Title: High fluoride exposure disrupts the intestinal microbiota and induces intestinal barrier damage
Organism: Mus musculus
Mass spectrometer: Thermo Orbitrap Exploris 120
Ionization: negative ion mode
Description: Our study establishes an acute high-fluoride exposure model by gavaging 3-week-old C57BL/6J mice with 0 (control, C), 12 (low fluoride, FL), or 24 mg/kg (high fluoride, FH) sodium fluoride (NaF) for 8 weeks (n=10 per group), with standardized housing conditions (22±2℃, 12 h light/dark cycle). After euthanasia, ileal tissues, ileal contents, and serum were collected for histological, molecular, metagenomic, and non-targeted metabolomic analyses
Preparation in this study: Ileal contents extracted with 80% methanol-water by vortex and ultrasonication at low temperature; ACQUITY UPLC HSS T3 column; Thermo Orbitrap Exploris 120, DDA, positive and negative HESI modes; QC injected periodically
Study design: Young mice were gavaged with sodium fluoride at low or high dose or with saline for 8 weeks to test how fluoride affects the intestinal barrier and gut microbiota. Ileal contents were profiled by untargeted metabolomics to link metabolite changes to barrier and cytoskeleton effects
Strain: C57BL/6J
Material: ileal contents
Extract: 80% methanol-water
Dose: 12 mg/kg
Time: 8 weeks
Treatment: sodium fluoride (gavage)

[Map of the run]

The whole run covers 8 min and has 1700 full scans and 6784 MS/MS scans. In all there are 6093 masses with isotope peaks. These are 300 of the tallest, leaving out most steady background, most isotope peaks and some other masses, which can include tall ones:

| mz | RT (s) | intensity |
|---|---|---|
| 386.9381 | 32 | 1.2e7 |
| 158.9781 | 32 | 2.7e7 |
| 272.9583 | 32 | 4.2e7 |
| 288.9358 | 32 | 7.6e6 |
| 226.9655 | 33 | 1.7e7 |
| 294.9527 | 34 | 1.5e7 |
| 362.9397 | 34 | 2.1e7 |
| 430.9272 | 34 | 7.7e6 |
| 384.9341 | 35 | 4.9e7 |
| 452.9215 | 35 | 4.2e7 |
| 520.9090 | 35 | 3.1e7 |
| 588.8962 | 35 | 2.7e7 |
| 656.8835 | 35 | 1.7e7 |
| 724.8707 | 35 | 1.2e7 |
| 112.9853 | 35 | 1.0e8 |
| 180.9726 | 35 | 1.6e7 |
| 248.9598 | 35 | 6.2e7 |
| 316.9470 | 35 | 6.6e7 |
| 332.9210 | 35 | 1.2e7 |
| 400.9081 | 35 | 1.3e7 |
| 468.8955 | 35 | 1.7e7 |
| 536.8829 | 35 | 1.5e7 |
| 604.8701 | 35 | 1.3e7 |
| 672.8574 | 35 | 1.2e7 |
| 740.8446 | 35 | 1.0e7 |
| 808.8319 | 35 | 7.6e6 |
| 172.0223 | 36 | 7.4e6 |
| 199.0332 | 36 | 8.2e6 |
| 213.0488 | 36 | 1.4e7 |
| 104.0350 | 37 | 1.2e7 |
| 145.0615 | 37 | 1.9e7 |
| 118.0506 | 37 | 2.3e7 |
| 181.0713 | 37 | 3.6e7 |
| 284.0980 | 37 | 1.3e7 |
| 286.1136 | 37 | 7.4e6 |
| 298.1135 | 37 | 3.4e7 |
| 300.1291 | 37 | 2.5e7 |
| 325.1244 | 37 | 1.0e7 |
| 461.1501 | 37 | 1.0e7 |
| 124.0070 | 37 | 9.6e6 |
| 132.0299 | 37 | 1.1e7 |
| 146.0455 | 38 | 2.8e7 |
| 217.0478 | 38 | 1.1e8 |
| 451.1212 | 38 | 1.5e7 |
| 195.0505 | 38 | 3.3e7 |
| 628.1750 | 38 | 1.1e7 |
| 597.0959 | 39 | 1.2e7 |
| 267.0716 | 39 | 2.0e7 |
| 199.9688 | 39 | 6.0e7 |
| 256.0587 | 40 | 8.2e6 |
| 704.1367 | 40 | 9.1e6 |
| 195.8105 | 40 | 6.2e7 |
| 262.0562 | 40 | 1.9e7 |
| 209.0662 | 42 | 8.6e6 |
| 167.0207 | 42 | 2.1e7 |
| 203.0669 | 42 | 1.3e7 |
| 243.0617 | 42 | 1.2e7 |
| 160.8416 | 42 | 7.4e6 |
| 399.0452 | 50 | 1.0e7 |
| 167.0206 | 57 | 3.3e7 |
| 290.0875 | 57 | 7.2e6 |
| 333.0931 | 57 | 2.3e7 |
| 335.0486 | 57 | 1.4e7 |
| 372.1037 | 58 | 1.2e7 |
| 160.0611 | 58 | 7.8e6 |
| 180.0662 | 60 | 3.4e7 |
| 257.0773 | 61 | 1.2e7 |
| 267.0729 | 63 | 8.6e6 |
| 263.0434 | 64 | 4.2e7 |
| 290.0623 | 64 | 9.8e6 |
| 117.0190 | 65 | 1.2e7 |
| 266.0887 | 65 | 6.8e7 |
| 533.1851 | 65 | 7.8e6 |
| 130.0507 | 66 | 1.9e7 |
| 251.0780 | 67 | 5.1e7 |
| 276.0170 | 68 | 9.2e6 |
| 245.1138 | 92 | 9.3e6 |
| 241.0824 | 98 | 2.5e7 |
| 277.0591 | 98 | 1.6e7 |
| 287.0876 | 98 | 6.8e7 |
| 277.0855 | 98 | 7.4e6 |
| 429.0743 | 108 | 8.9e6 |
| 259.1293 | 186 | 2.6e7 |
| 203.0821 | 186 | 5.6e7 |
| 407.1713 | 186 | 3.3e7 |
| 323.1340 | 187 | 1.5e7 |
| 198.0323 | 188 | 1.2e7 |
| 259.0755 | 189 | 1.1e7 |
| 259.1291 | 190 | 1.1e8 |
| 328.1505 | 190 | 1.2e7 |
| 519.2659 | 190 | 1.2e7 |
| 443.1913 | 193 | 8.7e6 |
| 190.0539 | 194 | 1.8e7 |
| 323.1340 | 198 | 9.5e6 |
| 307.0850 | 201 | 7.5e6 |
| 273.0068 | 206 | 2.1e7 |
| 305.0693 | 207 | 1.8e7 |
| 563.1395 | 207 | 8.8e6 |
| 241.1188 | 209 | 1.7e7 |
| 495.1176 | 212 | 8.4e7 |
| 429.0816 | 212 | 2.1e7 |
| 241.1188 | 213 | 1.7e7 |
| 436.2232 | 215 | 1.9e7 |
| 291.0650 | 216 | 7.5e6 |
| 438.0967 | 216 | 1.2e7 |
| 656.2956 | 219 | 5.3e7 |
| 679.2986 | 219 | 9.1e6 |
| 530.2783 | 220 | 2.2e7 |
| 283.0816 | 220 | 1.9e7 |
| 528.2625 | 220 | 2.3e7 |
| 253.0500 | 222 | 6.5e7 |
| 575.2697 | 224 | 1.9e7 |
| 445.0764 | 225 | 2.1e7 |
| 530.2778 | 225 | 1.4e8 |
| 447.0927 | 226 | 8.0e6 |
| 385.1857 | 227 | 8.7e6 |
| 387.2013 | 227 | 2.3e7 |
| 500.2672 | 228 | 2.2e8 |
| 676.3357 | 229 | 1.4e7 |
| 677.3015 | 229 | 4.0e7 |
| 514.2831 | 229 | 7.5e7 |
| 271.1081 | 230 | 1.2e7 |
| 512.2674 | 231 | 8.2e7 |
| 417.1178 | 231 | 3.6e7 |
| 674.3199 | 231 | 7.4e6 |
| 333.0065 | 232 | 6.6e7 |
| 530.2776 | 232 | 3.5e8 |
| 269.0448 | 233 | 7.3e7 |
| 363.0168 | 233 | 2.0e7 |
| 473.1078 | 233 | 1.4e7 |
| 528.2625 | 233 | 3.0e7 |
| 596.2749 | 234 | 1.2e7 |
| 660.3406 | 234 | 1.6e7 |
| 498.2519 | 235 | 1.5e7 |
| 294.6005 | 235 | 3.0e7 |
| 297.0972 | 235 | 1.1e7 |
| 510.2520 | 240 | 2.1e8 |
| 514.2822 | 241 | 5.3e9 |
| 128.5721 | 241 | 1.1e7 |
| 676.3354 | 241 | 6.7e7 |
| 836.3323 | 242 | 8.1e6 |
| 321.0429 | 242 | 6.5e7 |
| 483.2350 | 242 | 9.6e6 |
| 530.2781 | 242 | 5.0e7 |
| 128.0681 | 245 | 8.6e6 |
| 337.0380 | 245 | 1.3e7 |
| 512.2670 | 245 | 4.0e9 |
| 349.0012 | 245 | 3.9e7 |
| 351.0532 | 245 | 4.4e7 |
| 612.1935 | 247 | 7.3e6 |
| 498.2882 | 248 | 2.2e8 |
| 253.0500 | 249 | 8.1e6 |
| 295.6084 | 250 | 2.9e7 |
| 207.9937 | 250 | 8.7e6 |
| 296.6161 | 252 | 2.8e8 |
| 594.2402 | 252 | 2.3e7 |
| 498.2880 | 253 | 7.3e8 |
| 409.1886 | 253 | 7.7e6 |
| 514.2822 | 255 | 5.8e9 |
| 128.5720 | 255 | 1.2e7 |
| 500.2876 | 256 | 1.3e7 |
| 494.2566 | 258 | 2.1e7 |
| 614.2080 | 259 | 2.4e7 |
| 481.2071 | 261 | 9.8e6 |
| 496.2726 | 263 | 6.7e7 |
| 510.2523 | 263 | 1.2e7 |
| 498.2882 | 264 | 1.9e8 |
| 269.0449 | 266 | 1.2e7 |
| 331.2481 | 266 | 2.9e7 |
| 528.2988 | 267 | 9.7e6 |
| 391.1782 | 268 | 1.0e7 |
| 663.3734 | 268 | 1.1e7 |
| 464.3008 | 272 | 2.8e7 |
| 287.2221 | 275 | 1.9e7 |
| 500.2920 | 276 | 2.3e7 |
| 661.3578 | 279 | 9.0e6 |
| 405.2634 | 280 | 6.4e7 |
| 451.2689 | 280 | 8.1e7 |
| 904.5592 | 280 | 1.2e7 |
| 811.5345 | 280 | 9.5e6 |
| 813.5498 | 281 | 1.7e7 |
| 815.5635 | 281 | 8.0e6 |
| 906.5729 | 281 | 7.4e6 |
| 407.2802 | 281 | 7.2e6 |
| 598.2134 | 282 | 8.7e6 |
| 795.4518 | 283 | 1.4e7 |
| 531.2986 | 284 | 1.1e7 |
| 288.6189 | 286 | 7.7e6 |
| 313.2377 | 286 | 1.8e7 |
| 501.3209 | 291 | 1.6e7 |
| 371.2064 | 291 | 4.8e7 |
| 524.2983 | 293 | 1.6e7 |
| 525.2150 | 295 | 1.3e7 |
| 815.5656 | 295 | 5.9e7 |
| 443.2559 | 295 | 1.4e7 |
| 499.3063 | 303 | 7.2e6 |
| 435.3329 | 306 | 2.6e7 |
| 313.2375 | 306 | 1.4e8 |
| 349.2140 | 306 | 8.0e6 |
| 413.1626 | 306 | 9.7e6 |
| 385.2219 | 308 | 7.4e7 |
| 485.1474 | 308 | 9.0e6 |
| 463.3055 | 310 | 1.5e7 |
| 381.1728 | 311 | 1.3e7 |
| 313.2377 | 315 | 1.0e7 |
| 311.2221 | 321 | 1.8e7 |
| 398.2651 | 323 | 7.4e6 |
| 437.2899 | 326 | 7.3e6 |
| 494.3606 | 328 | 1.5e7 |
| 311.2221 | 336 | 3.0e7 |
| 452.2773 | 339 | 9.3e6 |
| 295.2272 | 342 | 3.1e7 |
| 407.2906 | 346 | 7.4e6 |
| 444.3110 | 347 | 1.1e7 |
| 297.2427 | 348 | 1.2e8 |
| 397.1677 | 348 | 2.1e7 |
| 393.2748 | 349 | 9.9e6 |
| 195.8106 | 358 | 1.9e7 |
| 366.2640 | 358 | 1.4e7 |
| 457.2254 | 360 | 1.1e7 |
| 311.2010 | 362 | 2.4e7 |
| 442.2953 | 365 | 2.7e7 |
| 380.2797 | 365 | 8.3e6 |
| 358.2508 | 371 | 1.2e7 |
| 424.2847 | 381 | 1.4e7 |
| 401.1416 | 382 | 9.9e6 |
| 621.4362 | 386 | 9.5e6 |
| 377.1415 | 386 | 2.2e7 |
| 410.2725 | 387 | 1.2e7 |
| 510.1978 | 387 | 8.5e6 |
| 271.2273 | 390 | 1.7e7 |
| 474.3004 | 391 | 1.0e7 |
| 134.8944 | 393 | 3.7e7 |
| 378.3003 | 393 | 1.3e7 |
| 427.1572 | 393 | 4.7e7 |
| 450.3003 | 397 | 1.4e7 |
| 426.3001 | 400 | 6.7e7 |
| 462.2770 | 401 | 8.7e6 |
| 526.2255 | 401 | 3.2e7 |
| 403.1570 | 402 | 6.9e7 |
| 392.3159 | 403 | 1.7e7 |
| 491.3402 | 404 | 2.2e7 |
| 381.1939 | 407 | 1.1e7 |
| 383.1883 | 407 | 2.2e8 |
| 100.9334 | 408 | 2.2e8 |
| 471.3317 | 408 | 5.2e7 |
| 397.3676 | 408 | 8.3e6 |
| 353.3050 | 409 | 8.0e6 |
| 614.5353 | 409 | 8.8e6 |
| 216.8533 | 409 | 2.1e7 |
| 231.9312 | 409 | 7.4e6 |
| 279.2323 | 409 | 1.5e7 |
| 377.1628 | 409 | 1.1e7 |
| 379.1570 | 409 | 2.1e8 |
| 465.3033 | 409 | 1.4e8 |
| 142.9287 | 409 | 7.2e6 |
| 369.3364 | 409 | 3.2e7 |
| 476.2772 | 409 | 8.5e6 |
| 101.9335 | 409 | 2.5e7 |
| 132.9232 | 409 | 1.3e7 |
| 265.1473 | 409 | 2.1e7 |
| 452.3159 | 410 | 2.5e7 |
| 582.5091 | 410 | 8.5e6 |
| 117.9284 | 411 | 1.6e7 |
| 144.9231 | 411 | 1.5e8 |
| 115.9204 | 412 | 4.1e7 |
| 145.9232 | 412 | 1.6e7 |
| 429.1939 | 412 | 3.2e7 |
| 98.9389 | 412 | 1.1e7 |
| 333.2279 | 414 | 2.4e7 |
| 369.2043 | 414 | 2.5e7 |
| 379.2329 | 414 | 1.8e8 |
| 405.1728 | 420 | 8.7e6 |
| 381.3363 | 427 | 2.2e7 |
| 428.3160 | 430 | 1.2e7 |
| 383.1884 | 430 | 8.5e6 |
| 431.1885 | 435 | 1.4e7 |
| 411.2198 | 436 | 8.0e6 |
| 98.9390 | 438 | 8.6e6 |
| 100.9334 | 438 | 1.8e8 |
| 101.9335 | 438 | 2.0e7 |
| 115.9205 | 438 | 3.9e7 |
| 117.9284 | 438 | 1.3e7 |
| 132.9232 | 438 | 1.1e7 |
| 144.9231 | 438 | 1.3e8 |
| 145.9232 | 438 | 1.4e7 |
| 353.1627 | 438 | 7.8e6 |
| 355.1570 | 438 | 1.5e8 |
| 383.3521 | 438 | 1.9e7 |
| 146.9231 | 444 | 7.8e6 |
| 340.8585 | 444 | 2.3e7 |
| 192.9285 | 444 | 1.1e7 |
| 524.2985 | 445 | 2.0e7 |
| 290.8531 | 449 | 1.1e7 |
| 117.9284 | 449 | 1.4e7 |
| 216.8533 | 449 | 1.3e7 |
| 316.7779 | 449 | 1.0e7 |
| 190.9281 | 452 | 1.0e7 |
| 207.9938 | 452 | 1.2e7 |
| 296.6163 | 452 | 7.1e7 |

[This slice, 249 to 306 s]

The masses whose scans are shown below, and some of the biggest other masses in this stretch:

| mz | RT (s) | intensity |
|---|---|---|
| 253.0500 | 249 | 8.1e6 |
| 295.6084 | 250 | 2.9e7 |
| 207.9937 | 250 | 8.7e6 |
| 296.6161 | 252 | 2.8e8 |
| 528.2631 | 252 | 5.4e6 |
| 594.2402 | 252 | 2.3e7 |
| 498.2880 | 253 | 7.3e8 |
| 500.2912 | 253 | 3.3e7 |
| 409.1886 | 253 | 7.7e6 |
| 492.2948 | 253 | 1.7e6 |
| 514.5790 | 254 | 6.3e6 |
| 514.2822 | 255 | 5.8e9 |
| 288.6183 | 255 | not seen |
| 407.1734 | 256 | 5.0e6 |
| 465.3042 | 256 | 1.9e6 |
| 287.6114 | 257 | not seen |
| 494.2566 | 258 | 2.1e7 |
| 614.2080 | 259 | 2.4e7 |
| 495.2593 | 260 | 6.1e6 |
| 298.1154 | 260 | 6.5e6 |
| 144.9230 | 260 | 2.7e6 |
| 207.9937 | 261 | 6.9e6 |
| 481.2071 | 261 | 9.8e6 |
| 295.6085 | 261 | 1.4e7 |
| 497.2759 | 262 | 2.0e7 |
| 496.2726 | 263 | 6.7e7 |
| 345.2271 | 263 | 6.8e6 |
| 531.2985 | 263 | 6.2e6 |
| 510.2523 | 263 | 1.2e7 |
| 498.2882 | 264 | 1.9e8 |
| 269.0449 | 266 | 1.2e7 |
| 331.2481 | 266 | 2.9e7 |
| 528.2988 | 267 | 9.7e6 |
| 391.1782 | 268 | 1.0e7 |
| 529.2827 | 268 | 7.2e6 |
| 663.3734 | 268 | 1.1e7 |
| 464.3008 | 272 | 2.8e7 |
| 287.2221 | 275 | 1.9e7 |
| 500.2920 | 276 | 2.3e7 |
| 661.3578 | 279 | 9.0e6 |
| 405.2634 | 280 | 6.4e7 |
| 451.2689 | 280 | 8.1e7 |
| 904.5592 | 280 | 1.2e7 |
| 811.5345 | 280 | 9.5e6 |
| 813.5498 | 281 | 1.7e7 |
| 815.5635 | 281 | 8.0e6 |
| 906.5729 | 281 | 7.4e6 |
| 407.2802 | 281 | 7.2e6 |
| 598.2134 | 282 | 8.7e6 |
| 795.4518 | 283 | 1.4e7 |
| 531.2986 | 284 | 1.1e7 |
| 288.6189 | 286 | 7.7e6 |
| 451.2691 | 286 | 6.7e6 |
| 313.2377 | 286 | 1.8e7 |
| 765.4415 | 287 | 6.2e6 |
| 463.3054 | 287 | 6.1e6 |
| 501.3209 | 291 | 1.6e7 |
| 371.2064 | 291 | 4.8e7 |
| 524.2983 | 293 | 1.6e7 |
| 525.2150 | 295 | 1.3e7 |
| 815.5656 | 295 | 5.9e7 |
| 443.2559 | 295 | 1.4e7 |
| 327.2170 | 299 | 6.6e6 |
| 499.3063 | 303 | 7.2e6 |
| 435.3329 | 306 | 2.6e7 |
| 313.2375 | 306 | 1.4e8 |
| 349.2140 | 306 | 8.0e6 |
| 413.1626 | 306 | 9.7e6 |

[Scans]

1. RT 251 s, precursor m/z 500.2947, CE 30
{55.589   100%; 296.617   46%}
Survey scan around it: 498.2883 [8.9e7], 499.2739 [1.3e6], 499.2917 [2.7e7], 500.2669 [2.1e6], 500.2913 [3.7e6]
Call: Tentative composition C26H44NO6S-. The selected precursor is its M+2 isotope peak.

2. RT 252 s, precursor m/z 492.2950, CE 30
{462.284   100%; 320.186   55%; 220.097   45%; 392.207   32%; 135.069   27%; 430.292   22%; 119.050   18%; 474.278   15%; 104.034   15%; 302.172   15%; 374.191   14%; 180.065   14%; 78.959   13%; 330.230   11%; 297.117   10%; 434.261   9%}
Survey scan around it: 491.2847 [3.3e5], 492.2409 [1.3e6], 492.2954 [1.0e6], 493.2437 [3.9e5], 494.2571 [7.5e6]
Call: Tentative composition C27H42NO7-. Confidence 0.66. The spectrum may be mixed.
Peak formulas, by exact mass: m/z 462.284 C26H40NO6- (CH2O lost); m/z 392.207 C21H30NO6-; m/z 320.186 C18H26NO4-; m/z 220.097 C12H14NO3-; m/z 135.069 C8H9NO-•; m/z 119.050 C8H7O-; m/z 104.034 C3H6NO3-

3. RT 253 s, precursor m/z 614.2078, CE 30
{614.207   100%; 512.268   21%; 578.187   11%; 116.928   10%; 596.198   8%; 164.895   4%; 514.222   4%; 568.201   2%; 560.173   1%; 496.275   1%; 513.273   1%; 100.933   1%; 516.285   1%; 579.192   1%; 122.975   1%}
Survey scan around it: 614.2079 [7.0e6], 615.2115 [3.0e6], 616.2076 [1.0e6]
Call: Tentative composition C26H41NNaO10S2-. This ion alone may not settle the call.

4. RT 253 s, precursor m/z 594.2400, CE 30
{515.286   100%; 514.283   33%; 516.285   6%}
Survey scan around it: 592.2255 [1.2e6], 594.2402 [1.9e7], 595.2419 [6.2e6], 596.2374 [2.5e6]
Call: Tentative composition C26H44NO10S2-. Confidence 0.59.
Peak formulas, by exact mass: m/z 515.286 C26H43O10- (HNS2 lost); m/z 514.283 C26H44NO7S- (SO3 lost)

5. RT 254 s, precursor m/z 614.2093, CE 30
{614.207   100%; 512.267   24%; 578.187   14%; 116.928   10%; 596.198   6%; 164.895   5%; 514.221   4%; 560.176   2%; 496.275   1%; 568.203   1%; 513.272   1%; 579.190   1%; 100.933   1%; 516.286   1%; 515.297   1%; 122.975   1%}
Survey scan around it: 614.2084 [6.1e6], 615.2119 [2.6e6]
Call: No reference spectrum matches. No formula scored well. Neutral losses: H2O to 596.198, 2 H2O to 578.187.

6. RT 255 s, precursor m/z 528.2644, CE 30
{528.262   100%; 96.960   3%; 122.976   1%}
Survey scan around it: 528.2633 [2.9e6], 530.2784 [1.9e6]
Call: C26H42NO8S-; most likely C26H43NO8S as [M-H]-. No structure assigned. This scan alone may not settle the call. Confidence 0.72.
Ranked candidates for C26H43NO8S [M-H]-: CC(C=CC(=O)NCCS(=O)(=O)O)C1CCC2C3C(O)C(O)C4CC(O)CCC4(C)C3CC(O)C12C: 0.26; CC(CCC(=O)NCCS(=O)(=O)O)C1CCC2C3C(O)C(O)C4CC(=O)CCC4(C)C3CC(O)C12C: 0.03; none of these: 0.71
Peak formulas, by exact mass: m/z 528.262 C26H42NO8S- (precursor); m/z 122.976 C2H3O4S-; m/z 96.960 HO4S-

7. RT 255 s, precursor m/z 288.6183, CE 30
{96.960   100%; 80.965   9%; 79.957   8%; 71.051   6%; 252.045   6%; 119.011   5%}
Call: Reads as inorganic or metal-containing ion. Confidence 0.80.

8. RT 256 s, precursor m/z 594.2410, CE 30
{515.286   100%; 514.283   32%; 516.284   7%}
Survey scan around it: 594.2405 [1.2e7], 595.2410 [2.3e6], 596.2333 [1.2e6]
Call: Tentative composition C26H44NO10S2-. Confidence 0.59. Class: Steroids and steroid derivatives.
Peak formulas, by exact mass: m/z 515.286 C26H43O10- (HNS2 lost); m/z 514.283 C26H44NO7S- (SO3 lost)

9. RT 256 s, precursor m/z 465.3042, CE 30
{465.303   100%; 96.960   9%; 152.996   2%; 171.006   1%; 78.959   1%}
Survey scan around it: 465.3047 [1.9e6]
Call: Tentative composition C26H42NO6-. The selected precursor is its M+1 isotope peak.

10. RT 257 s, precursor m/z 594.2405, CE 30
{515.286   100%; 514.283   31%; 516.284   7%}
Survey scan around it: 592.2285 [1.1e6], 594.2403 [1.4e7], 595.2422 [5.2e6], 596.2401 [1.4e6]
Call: Tentative composition C26H44NO10S2-. Confidence 0.59. Class: Steroids and steroid derivatives.
Peak formulas, by exact mass: m/z 515.286 C26H43O10- (HNS2 lost); m/z 514.283 C26H44NO7S- (SO3 lost)

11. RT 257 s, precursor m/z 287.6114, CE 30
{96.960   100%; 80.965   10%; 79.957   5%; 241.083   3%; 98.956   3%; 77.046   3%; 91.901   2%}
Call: Reads as inorganic or metal-containing ion. Confidence 0.80.

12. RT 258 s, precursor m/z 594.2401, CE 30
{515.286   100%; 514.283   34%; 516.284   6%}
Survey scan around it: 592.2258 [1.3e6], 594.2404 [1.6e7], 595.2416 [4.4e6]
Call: Tentative composition C26H44NO10S2-. Confidence 0.59. Class: Steroids and steroid derivatives.
Peak formulas, by exact mass: m/z 515.286 C26H43O10- (HNS2 lost); m/z 514.283 C26H44NO7S- (SO3 lost)

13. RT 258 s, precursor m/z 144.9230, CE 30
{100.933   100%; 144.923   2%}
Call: Reads as inorganic or metal-containing ion. Confidence 0.80.

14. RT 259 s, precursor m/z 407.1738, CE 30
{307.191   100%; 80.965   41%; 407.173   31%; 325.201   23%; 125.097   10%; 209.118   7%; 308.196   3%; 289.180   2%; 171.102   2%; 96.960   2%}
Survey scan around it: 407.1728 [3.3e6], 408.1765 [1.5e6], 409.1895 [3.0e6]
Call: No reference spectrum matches. No formula scored well.

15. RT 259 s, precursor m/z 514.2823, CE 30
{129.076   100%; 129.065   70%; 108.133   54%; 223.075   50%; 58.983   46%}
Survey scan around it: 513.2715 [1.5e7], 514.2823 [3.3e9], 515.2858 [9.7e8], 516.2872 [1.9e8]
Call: Tentative composition C26H44NO7S-. This scan alone may not settle the call.

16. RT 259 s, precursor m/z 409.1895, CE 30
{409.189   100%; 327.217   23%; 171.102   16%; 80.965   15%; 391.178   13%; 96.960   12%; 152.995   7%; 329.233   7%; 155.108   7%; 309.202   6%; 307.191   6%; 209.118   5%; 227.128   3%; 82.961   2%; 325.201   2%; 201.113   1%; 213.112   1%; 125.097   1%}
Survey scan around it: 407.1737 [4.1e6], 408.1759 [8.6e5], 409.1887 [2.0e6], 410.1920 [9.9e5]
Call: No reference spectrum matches. No formula scored well. Neutral losses: H2O to 391.178, SO3 to 329.233.

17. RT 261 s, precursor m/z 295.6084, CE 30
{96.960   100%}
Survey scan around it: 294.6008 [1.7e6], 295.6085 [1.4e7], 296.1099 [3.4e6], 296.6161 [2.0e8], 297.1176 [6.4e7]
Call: Reads as inorganic or metal-containing ion. Confidence 0.80.

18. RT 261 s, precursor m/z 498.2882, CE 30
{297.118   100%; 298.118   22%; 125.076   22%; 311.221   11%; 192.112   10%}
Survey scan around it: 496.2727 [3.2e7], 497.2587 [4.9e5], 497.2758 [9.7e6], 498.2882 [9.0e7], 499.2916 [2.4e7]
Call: Tentative composition C26H44NO6S-. This scan alone may not settle the call.

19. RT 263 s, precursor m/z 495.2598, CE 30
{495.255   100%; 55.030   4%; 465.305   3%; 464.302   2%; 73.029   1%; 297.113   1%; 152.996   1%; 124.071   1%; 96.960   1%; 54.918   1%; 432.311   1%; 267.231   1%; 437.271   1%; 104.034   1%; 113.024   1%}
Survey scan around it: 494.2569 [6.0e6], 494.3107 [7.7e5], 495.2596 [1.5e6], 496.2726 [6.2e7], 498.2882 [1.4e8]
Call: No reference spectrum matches. No formula scored well.

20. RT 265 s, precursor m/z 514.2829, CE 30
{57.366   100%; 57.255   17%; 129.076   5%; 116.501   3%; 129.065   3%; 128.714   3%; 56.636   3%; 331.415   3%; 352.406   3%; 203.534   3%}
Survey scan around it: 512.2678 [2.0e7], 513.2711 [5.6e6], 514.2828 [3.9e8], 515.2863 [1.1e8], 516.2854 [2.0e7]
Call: Tentative composition C26H44NO7S-. This scan alone may not settle the call. Some main peaks are unassigned, so the spectrum may be mixed.

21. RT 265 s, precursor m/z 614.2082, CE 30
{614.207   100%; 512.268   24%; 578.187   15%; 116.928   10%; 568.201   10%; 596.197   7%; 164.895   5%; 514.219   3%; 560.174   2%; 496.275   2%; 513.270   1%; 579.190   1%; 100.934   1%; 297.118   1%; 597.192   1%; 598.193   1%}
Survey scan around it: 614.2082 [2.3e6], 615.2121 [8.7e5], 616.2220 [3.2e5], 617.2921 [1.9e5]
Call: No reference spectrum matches. No formula scored well. Neutral losses: H2O to 596.197, 2 H2O to 578.187.

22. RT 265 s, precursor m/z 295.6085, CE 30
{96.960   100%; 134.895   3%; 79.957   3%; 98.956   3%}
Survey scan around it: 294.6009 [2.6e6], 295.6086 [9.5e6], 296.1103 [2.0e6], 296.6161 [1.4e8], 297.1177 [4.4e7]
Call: Reads as inorganic or metal-containing ion. Confidence 0.80.

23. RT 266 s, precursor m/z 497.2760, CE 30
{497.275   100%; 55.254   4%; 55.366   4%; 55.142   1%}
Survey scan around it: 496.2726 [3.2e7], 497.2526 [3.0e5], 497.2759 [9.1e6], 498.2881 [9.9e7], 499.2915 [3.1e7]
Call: Tentative composition C26H41O9-. This ion alone may not settle the call.

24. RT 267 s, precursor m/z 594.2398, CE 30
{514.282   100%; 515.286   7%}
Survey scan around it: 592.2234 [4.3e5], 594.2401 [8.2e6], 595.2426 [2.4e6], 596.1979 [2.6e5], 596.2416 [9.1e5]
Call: C26H44NO10S2-; most likely C26H45NO10S2 as [M-H]-. No structure assigned. Confidence 0.89.
Ranked candidates for C26H45NO10S2 [M-H]-: CC(CCC(=O)NCCS(=O)(=O)O)C1CCC2C3C(OS(=O)(=O)O)CC4CC(O)CCC4(C)C3CC(O)C12C: 0.12; CC(CCC(=O)NCCS(=O)(=O)O)C1CCC2C3C(OS(=O)(=O)O)C(O)C4CC(O)CCC4(C)C3CCC12C: 0.10; 3-Sulfocholyltaurine, CC(CCC(=O)NCCS(=O)(=O)O)C1CCC2C3C(O)CC4CC(OS(=O)(=O)O)CCC4(C)C3CC(O)C12C: 0.10; none of these: 0.68
Peak formulas, by exact mass: m/z 514.282 C26H44NO7S- (SO3 lost)

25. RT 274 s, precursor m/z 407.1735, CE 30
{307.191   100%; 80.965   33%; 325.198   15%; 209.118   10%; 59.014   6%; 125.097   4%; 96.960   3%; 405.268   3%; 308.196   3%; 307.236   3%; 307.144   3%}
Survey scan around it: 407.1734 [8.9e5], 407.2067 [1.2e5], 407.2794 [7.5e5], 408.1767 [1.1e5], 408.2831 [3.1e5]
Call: C18H31O8S-; most likely C18H32O8S as [M-H]-. No structure assigned. Confidence 0.86.
Peak formulas, by exact mass: m/z 307.191 C18H27O4-; m/z 209.118 C12H17O3-; m/z 125.097 C8H13O-; m/z 80.965 HO3S-; m/z 59.014 C2H3O2-

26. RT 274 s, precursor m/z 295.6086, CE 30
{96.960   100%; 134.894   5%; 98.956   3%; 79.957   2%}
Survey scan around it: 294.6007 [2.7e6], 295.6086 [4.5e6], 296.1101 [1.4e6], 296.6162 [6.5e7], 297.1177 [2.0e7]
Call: Reads as inorganic or metal-containing ion. Confidence 0.80.

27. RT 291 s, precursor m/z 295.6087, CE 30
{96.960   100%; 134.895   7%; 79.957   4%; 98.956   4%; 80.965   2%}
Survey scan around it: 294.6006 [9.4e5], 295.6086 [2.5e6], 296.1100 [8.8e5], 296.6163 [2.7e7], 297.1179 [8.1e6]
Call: Reads as inorganic or metal-containing ion. Confidence 0.80.

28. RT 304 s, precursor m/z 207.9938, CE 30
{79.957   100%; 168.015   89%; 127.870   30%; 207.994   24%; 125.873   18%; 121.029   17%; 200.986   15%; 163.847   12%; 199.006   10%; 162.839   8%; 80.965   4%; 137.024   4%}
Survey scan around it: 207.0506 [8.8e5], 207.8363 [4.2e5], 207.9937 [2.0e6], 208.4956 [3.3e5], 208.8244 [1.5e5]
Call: Reads as inorganic or metal-containing ion. This scan alone may not settle the call. Confidence 0.78.

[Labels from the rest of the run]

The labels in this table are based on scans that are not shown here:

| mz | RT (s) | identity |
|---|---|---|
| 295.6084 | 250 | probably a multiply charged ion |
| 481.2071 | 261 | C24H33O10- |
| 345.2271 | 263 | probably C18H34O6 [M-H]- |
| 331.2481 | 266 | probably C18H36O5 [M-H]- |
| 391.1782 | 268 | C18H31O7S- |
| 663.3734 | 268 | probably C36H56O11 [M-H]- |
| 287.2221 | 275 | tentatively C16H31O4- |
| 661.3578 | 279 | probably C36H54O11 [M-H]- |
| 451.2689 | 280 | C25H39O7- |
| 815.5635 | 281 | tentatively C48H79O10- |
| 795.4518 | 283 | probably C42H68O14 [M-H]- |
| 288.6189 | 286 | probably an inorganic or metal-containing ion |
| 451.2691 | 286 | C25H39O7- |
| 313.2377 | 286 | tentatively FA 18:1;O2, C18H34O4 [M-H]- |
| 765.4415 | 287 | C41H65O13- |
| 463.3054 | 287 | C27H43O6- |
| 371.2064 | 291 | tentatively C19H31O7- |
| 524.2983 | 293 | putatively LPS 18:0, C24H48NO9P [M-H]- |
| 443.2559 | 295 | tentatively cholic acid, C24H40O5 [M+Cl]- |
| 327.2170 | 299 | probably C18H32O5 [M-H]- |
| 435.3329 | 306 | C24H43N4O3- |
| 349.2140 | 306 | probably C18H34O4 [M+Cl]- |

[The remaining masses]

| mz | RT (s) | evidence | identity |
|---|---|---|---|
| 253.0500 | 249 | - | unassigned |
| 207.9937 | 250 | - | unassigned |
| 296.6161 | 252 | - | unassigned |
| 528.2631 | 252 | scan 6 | probably C26H43NO8S [M-H]- |
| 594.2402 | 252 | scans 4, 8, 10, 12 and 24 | probably C26H45NO10S2 [M-H]- |
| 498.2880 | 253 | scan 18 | tentatively C26H44NO6S- |
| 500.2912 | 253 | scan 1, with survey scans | probably an isotope peak of 498.2880 |
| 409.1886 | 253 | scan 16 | unassigned |
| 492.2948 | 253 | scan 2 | tentatively C27H42NO7- (the spectrum may be mixed) |
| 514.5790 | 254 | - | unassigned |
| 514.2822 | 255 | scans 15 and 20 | tentatively C26H44NO7S- |
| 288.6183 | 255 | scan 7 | probably an inorganic or metal-containing ion (not in the survey scan, so doubtful) |
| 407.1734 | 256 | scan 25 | probably C18H32O8S [M-H]- |
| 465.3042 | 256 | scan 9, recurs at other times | perhaps an isotope peak of C26H42NO6- (perhaps background, or a peak's tail) |
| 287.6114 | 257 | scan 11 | probably an inorganic or metal-containing ion (not in the survey scan, so doubtful) |
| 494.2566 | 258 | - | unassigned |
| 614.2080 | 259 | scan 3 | tentatively C26H41NNaO10S2- |
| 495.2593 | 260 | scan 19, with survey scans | probably an isotope peak of 494.2566 |
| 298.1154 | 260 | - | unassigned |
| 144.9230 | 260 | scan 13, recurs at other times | probably an inorganic or metal-containing ion (perhaps background, or a peak's tail) |
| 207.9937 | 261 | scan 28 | probably an inorganic or metal-containing ion |
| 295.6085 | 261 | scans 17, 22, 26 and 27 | probably an inorganic or metal-containing ion |
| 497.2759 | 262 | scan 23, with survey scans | probably an isotope peak of 496.2726, and not the ion that its scan alone suggests |
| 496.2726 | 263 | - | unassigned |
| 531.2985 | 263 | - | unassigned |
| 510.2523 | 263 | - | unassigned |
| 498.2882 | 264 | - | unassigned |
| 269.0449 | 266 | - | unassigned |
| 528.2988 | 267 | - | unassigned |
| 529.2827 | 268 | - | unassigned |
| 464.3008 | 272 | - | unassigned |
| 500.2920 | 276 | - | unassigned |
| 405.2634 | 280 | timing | probably [M-H]- of the molecule that gives 451.2689 (C24H38O5) |
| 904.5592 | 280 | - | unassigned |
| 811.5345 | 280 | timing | probably [2M-H]- of the molecule that gives 451.2689 (C24H38O5) |
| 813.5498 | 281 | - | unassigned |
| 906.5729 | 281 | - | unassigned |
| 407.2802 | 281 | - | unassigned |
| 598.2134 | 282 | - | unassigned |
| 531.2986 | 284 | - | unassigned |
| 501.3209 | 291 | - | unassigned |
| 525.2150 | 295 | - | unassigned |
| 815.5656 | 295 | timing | probably [2M-H]- of the molecule that gives 443.2559 (tentatively cholic acid) |
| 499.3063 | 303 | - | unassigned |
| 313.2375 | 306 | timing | probably [M-H]- of the molecule that gives 349.2140 (C18H34O4) |
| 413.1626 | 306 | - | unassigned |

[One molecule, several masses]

- At 280 s, 3 masses probably come from one molecule, C24H38O5: 451.2689 [M+HCOO]-, 405.2634 [M-H]- and 811.5345 [2M-H]-.
- At 295 s, 2 masses probably come from one molecule, tentatively cholic acid (C24H40O5): 443.2559 [M+Cl]- and 815.5656 [2M-H]-.
- At 306 s, 2 masses probably come from one molecule, C18H34O4: 349.2140 [M+Cl]- and 313.2375 [M-H]-.